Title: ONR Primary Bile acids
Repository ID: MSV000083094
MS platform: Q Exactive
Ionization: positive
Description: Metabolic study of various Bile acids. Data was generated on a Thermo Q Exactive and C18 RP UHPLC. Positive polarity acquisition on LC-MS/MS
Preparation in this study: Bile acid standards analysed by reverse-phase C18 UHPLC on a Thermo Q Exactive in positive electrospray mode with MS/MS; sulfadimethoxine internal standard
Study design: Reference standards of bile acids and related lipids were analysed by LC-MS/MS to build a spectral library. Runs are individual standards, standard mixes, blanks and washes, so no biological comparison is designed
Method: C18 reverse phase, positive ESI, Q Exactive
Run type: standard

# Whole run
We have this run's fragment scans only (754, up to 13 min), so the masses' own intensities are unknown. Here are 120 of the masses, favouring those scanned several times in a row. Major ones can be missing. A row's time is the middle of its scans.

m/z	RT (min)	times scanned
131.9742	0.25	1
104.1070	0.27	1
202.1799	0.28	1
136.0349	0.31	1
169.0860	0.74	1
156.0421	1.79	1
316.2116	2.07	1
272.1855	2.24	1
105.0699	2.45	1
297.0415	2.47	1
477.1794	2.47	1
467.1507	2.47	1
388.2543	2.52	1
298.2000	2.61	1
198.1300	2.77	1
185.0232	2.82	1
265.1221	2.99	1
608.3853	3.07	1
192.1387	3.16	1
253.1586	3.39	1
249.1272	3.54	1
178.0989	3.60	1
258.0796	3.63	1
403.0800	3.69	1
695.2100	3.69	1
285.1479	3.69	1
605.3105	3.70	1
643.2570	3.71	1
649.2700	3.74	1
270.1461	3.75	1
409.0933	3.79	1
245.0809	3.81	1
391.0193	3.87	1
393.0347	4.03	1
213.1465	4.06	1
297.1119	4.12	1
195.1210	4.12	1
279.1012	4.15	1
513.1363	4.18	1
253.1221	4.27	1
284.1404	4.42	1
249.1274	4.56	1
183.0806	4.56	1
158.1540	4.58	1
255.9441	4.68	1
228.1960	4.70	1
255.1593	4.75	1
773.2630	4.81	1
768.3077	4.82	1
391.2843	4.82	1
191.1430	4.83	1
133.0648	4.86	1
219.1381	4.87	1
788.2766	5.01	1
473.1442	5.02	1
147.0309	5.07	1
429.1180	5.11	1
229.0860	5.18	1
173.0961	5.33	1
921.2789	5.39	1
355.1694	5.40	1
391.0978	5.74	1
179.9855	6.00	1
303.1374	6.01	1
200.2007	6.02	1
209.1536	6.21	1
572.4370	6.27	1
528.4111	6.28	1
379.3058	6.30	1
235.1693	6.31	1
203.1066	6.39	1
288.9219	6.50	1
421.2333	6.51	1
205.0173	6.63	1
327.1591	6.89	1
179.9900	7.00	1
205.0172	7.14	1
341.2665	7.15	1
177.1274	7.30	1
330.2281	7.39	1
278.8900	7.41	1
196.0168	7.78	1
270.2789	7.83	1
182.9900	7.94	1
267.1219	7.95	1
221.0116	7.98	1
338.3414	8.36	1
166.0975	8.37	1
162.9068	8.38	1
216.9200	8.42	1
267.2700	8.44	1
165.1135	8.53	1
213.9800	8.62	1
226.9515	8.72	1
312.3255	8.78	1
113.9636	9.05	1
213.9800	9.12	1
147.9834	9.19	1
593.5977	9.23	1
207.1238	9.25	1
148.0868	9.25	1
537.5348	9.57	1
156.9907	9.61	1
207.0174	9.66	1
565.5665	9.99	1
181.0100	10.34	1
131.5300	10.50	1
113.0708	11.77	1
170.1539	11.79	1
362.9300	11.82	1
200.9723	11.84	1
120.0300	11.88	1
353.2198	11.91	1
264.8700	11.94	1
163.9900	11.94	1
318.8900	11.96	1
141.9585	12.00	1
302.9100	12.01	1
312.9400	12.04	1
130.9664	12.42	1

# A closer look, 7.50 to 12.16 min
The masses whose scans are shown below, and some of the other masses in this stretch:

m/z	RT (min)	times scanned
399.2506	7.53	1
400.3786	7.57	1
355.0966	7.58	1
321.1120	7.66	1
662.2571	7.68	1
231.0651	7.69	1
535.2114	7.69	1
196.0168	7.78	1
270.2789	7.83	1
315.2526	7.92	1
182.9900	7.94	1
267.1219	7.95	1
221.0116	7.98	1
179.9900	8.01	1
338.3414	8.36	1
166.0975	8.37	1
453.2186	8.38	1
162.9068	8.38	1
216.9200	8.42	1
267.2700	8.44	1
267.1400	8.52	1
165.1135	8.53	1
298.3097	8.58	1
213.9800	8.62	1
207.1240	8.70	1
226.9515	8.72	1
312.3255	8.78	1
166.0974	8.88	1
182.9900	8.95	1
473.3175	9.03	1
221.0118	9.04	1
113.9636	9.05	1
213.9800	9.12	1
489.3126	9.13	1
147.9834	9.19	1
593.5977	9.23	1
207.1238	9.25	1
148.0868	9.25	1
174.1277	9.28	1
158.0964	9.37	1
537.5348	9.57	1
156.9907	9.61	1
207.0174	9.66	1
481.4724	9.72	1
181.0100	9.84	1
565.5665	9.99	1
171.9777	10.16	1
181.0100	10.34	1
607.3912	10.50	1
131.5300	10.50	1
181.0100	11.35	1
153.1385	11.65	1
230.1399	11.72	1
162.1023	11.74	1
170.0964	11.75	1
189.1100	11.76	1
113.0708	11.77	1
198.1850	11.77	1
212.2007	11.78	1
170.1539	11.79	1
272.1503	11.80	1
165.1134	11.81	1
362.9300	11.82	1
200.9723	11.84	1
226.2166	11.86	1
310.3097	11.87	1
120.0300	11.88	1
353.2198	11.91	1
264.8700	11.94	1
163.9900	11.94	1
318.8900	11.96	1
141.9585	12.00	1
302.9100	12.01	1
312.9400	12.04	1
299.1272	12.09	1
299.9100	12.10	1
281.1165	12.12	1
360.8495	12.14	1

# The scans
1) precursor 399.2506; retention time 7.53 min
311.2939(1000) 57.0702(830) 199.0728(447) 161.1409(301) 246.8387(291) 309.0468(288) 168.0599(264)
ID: The ion is C18H40O7P+.

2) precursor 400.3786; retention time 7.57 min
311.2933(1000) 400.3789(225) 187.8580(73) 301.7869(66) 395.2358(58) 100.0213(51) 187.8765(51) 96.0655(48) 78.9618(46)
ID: The ion is C24H50NO3+. Estimated probability 0.91.
Fragment ions:
400.3789: precursor
311.2933: C20H39O2+ (loss of C4H11NO)

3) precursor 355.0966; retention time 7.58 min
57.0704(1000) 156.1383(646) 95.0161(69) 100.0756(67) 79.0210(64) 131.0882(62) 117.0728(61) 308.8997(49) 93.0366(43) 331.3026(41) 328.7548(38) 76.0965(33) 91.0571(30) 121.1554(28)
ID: Low-mass fragments fit 100.0756 C5H10NO+, 57.0704 C4H9+. Tentative formulas, best first: C15H19N2O6S+ 0.10.

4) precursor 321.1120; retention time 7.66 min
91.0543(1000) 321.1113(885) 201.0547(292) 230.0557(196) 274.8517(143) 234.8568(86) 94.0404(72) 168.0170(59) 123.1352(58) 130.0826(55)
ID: Best ion formula, uncertain: C20H17O4+. Estimated probability 0.74.
Fragment ions:
321.1113: precursor
201.0547: C12H9O3+
91.0543: C7H7+

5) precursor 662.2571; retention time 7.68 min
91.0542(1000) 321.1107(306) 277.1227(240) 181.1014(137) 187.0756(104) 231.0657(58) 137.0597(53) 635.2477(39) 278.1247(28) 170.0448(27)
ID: Low-mass fragments fit 91.0542 C7H7+. Tentative formulas, best first: C34H41NNaO11+ 0.48.

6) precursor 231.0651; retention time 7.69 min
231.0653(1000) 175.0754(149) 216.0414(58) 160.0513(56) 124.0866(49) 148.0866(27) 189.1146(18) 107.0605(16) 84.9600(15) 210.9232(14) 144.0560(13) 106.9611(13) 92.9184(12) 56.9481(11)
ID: C13H11O4+; most likely C13H10O4 as [M+H]+. No structure assigned. Estimated probability 0.86.
Ranked candidates for C13H10O4 [M+H]+:
Visnagin, COc1c2ccoc2cc2oc(C)cc(=O)c12 26%
4-methoxy-2-methylfuro[3,2-f]chromen-7-one, COc1cc2oc(=O)ccc2c2cc(C)oc12 13%
9-methoxy-2-methylfuro[3,2-g]chromen-7-one, COc1c2oc(C)cc2cc2ccc(=O)oc12 9%
7-methoxy-3-methylfuro[3,2-c]chromen-4-one, COc1ccc2c(c1)oc(=O)c1c(C)coc12 6%
none of these 46%
Fragment ions:
231.0653: precursor
216.0414: C12H8O4+•
175.0754: C11H11O2+ (loss of C2O2)
160.0513: C10H8O2+•

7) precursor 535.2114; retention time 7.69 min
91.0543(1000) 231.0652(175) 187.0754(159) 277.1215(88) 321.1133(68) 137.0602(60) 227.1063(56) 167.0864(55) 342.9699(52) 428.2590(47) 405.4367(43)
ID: C34H31O6+; most likely C34H30O6 as [M+H]+. No structure assigned. Estimated probability 0.74.
Ranked candidates for C34H30O6 [M+H]+:
COc1cc(C2=C3C(=O)OCC3Cc3cc(OC)c(OCc4ccccc4)cc32)ccc1OCc1ccccc1 46%
none of these 54%
Fragment ions:
321.1133: C20H17O4+
277.1215: C19H17O2+
231.0652: C13H11O4+
227.1063: C15H15O2+
187.0754: C12H11O2+
167.0864: C13H11+
137.0602: C8H9O2+
91.0543: C7H7+

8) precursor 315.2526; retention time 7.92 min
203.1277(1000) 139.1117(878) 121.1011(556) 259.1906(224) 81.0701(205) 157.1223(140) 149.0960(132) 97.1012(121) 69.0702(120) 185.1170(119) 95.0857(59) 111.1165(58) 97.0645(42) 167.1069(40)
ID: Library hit: Dibutyl sebacate; C18H34O4; [M+H]+; CCCCOC(=O)CCCCCCCCC(=O)OCCCC. No standard was run, so an isomer is possible.
Fragment ions:
259.1906: C14H27O4+ from *OC(=O)CCCCCCCCC(=O)OCCCC
203.1277: C10H19O4+
185.1170: C10H17O3+
167.1069: C10H15O2+
157.1223: C9H17O2+ from *CCCCC(=O)OCCCC
149.0960: C10H13O+
139.1117: C9H15O+
121.1011: C9H13+
111.1165: C8H15+
97.1012: C7H13+
97.0645: C6H9O+
95.0857: C7H11+
81.0701: C6H9+
69.0702: C5H9+

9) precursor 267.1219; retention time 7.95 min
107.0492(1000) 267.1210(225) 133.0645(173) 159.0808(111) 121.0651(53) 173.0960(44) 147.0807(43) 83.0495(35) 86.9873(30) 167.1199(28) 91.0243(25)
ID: The ion is C14H19O5+. Estimated probability 0.99.
Fragment ions:
267.1210: precursor
173.0960: C12H13O+ (loss of C2H6O4)
159.0808: C11H11O+
147.0807: C10H11O+
133.0645: C9H9O+
121.0651: C8H9O+
107.0492: C7H7O+

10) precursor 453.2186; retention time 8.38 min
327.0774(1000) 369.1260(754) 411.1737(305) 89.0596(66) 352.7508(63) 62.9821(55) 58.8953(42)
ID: C27H34O4P+; most likely C27H33O4P as [M+H]+. No structure assigned. Estimated probability 0.99.
Ranked candidates for C27H33O4P [M+H]+:
Tris(4-isopropylphenyl) phosphate, CC(C)c1ccc(OP(=O)(Oc2ccc(C(C)C)cc2)Oc2ccc(C(C)C)cc2)cc1 23%
Tris(2-isopropylphenyl) phosphate, CC(C)c1ccccc1OP(=O)(Oc1ccccc1C(C)C)Oc1ccccc1C(C)C 11%
none of these 66%
Fragment ions:
411.1737: C24H28O4P+ (loss of C3H6)
369.1260: C21H22O4P+ (loss of C6H12)
327.0774: C18H16O4P+

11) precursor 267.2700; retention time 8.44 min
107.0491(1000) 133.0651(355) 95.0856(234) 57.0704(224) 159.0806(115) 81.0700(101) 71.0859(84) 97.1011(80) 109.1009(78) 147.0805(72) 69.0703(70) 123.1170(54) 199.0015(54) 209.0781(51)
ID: Low-mass fragments fit 123.1170 C9H15+, 97.1011 C7H13+, 95.0856 C7H11+, 81.0700 C6H9+, 71.0859 C5H11+, 69.0703 C5H9+, 57.0704 C4H9+.

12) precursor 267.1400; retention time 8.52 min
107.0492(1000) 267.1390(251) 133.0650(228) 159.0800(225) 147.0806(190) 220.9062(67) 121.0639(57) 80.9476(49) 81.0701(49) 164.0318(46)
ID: Best ion formula, uncertain: C18H19O2+. Estimated probability 0.80.
Ranked candidates for C18H22O4 [M+H-2H2O]+:
Enterodiol, OCC(Cc1cccc(O)c1)C(CO)Cc1cccc(O)c1 20%
none of these 80%
Fragment ions:
267.1390: precursor
159.0800: C11H11O+
147.0806: C10H11O+
133.0650: C9H9O+
121.0639: C8H9O+
107.0492: C7H7O+
81.0701: C6H9+

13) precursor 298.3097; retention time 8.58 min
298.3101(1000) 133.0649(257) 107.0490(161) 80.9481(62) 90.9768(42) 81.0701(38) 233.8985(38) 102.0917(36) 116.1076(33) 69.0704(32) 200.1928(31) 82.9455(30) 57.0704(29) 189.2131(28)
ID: C19H40NO+; most likely C19H39NO as [M+H]+. No structure assigned.

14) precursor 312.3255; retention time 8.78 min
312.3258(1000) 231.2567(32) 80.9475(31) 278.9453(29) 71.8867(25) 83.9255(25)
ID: Best ion formula, uncertain: C20H42NO+. This scan alone may not settle the call.

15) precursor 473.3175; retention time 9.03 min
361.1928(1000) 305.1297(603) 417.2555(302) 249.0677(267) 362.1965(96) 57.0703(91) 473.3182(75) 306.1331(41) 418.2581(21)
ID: C29H46O3P+; most likely C29H45O3P as [M+H]+. No structure assigned. Estimated probability 0.94.
Ranked candidates for C29H45O3P [M+H]+:
CC(C)(C)c1ccc(OP(C)(=O)Oc2ccc(C(C)(C)C)cc2C(C)(C)C)c(C(C)(C)C)c1 25%
bis(2,4-ditert-butylphenyl) methyl phosphite, COP(Oc1ccc(C(C)(C)C)cc1C(C)(C)C)Oc1ccc(C(C)(C)C)cc1C(C)(C)C 14%
Cc1cc(C(C)(C)C)c(OP(O)Oc2ccc(C(C)(C)C)cc2C(C)(C)C)c(C(C)(C)C)c1 11%
none of these 50%
Fragment ions:
473.3182: precursor
417.2555: C25H38O3P+ (loss of C4H8)
361.1928: C21H30O3P+
305.1297: C17H22O3P+
249.0677: C13H14O3P+
57.0703: C4H9+

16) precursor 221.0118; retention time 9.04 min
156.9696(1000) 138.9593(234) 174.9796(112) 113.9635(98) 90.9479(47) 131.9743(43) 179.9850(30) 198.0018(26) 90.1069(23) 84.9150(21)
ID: Likely inorganic or metal-containing ion. Estimated probability 0.80.

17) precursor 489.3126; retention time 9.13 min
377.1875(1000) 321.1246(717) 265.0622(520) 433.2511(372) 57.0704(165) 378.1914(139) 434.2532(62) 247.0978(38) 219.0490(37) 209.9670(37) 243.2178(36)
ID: C29H46O4P+; most likely C29H45O4P as [M+H]+. No structure assigned. Estimated probability 0.96. Likely class: Organic phosphoric acids and derivatives.
Fragment ions:
433.2511: C25H38O4P+ (loss of C4H8)
377.1875: C21H30O4P+
321.1246: C17H22O4P+
265.0622: C13H14O4P+
57.0704: C4H9+

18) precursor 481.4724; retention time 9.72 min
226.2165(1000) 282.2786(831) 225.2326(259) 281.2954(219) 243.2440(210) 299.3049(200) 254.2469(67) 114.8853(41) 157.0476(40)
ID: C30H61N2O2+; most likely C30H60N2O2 as [M+H]+. No structure assigned. Estimated probability 0.96.
Ranked candidates for C30H60N2O2 [M+H]+:
CCCCCCCCCCCCCCCC(=O)NCCNC(=O)CCCCCCCCCCC (in silico) 18%
none of these 82%
Fragment ions:
299.3049: C18H39N2O+
282.2786: C18H36NO+
281.2954: C18H37N2+
254.2469: C16H32NO+
243.2440: C14H31N2O+
226.2165: C14H28NO+
225.2326: C14H29N2+

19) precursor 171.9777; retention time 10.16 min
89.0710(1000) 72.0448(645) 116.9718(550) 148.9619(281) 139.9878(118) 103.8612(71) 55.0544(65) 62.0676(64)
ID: Not annotated.

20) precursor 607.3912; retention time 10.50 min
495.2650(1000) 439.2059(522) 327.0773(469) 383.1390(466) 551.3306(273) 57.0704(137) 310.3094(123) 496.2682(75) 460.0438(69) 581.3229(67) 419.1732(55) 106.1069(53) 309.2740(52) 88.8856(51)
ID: C38H56O4P+; most likely C38H55O4P as [M+H]+. No structure assigned. Estimated probability 0.96. Likely class: Organic phosphoric acids and derivatives.
Ranked candidates for C38H55O4P [M+H]+:
CC(C)(C)c1ccc(OP(=O)(Oc2ccc(C(C)(C)C)cc2C(C)(C)C)Oc2ccc(C(C)(C)C)cc2C(C)(C)C)cc1 (in silico) 15%
(2-tert-butylphenyl) bis(2,4-ditert-butylphenyl) phosphate, CC(C)(C)c1ccc(OP(=O)(Oc2ccccc2C(C)(C)C)Oc2ccc(C(C)(C)C)cc2C(C)(C)C)c(C(C)(C)C)c1 14%
none of these 71%
Fragment ions:
551.3306: C34H48O4P+ (loss of C4H8)
495.2650: C30H40O4P+
327.0773: C18H16O4P+
57.0704: C4H9+

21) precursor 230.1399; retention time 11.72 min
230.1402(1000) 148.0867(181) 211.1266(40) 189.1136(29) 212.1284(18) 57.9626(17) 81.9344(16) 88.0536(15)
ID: C12H16N5+; most likely C12H15N5 as [M+H]+. No structure assigned. Estimated probability 0.94. Likely class: Diazines.
Ranked candidates for C12H15N5 [M+H]+:
Cc1cc(Nc2cc(C)nc(C)n2)nc(C)n1 19%
Cc1cc(Nc2nc(C)cc(C)n2)nc(C)n1 (in silico) 6%
Cc1cc(C)nc(Nc2nc(C)cc(C)n2)n1 5%
Cc1cc(C)nc(Cc2nc(C)nc(C)n2)n1 3%
none of these 67%
Fragment ions:
230.1402: precursor
189.1136: C10H13N4+ (loss of C2H3N)
148.0867: C8H10N3+ (loss of C4H6N2)

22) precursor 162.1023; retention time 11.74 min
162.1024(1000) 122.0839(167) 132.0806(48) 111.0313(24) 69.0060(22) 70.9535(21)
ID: C9H12N3+; most likely C9H11N3 as [M+H]+. No structure assigned. Estimated probability 0.92.
Fragment ions:
162.1024: precursor
122.0839: C7H10N2+•

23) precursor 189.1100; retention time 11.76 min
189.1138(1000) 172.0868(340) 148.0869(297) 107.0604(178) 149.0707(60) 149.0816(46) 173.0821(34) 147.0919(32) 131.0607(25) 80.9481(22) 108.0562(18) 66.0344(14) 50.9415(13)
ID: Low-mass fragments fit 107.0604 C6H7N2+.

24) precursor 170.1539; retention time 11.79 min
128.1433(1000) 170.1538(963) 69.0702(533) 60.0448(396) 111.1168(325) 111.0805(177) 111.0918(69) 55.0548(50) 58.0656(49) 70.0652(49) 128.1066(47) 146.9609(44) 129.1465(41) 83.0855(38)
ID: The ion is C10H20NO+. Estimated probability 1.00.
Fragment ions:
170.1538: precursor
128.1433: C8H18N+ (loss of C2H2O)
128.1066: C7H14NO+ (loss of C3H6)
111.1168: C8H15+ (loss of C2H5NO)
111.0805: C7H11O+ (loss of C3H9N)
70.0652: C4H8N+
69.0702: C5H9+
60.0448: C2H6NO+
58.0656: C3H8N+
55.0548: C4H7+

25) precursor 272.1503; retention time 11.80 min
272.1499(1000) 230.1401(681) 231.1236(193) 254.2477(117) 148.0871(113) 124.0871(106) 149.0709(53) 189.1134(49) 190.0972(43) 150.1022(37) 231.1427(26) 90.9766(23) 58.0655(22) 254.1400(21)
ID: Best ion formula, uncertain: C14H18N5O+. Another ion of the same compound would help confirm this. Estimated probability 0.73.
Fragment ions:
272.1499: precursor
231.1236: C12H15N4O+ (loss of C2H3N)
230.1401: C12H16N5+ (loss of C2H2O)
190.0972: C10H12N3O+ (loss of C4H6N2)
189.1134: C10H13N4+ (loss of C4H5NO)
150.1022: C8H12N3+
149.0709: C8H9N2O+
148.0871: C8H10N3+
124.0871: C6H10N3+

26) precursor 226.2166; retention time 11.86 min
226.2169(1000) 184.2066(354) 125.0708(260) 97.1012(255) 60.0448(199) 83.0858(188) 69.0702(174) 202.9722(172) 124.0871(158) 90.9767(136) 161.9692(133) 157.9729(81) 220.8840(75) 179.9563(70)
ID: The ion is C14H28NO+. Estimated probability 0.99.
Fragment ions:
226.2169: precursor
184.2066: C12H26N+ (loss of C2H2O)
97.1012: C7H13+
83.0858: C6H11+
69.0702: C5H9+
60.0448: C2H6NO+

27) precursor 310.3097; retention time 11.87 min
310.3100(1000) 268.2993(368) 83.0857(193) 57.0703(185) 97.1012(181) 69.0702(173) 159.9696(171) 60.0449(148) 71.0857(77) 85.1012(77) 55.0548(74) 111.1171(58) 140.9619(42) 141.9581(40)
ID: The ion is C20H40NO+. Estimated probability 1.00.
Fragment ions:
310.3100: precursor
268.2993: C18H38N+ (loss of C2H2O)
111.1171: C8H15+
97.1012: C7H13+
85.1012: C6H13+
83.0857: C6H11+
71.0857: C5H11+
69.0702: C5H9+
60.0449: C2H6NO+
57.0703: C4H9+
55.0548: C4H7+

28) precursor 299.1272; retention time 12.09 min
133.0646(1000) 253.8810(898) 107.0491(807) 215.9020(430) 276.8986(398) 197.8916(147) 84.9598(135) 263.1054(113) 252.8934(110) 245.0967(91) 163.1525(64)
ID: [M+H]+ of C18H18O4; probably Enterolactone, O=C1OCC(Cc2cccc(O)c2)C1Cc1cccc(O)c1 or a near isomer. Some main peaks are unassigned, so the spectrum may be mixed.

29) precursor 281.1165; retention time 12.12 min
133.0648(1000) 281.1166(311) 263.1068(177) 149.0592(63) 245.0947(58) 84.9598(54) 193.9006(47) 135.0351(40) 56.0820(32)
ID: The ion is C18H17O3+. Estimated probability 0.98. Likely class: Furanoid lignans.
Fragment ions:
281.1166: precursor
263.1068: C18H15O2+ (loss of H2O)
149.0592: C9H9O2+
133.0648: C9H9O+

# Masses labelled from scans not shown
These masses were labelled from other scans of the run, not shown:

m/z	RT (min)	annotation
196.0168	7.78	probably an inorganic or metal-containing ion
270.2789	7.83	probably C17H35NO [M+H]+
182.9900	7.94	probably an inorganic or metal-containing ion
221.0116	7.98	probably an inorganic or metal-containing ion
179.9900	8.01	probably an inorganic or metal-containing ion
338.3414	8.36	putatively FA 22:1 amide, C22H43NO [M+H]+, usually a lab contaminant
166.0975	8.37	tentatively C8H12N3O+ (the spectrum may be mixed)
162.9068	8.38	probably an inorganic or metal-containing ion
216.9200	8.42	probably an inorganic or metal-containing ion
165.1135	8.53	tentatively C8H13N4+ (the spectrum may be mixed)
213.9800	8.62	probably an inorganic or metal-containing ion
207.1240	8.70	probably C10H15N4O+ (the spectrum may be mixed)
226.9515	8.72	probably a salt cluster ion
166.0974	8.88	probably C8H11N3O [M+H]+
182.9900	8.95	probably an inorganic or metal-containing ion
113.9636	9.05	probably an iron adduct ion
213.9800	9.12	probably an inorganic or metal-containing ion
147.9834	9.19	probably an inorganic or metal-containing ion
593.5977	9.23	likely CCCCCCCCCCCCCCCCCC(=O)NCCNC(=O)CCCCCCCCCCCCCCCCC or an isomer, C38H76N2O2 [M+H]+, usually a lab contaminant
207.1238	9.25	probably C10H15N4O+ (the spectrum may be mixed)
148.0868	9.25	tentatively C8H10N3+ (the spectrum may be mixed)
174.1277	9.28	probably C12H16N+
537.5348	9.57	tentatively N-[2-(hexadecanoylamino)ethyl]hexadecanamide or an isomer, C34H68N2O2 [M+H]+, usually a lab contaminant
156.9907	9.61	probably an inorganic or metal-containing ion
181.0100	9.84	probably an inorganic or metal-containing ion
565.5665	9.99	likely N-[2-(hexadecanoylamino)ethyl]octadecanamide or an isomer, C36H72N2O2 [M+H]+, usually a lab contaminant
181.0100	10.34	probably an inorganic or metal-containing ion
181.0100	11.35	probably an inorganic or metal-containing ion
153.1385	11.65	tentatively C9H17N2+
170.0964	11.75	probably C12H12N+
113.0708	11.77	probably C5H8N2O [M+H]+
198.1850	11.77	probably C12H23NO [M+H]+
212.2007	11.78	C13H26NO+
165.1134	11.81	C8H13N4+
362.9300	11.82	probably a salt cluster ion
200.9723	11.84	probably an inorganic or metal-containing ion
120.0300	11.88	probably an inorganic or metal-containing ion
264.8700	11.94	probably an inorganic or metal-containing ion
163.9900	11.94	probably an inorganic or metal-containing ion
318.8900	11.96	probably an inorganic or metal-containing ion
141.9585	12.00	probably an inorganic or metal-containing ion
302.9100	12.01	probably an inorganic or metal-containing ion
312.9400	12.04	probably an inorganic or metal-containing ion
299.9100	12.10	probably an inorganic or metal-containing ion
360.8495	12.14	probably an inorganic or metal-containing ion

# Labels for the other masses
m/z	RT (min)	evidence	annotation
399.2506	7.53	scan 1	probably C18H40O7P+
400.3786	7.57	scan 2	C24H50NO3+
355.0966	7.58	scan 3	unknown
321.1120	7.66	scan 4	tentatively C20H17O4+
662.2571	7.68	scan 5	unknown
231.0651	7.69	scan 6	probably C13H10O4 [M+H]+
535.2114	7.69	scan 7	probably C34H30O6 [M+H]+
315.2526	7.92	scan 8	putatively Dibutyl sebacate, C18H34O4 [M+H]+, usually a lab contaminant
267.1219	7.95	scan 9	C14H19O5+
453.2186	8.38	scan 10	probably C27H33O4P [M+H]+
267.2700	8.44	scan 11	unknown
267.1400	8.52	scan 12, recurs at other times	tentatively C18H19O2+ (perhaps background, or a peak's tail)
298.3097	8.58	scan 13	probably C19H39NO [M+H]+
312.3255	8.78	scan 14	tentatively C20H42NO+
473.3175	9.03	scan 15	probably C29H45O3P [M+H]+
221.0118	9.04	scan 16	probably an inorganic or metal-containing ion
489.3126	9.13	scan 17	probably C29H45O4P [M+H]+
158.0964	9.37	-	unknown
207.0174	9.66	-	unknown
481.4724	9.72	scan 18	probably C30H60N2O2 [M+H]+
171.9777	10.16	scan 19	unknown
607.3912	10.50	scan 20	probably C38H55O4P [M+H]+
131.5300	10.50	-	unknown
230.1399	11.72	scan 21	probably C12H15N5 [M+H]+
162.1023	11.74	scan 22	probably C9H11N3 [M+H]+
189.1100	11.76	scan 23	unknown
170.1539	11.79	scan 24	C10H20NO+
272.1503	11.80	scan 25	tentatively C14H18N5O+
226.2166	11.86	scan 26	C14H28NO+
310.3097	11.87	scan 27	C20H40NO+
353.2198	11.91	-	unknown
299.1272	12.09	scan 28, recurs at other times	likely Enterolactone or an isomer, C18H18O4 [M+H]+ (the spectrum may be mixed) (perhaps background, or a peak's tail)
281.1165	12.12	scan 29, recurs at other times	C18H17O3+ (perhaps background, or a peak's tail)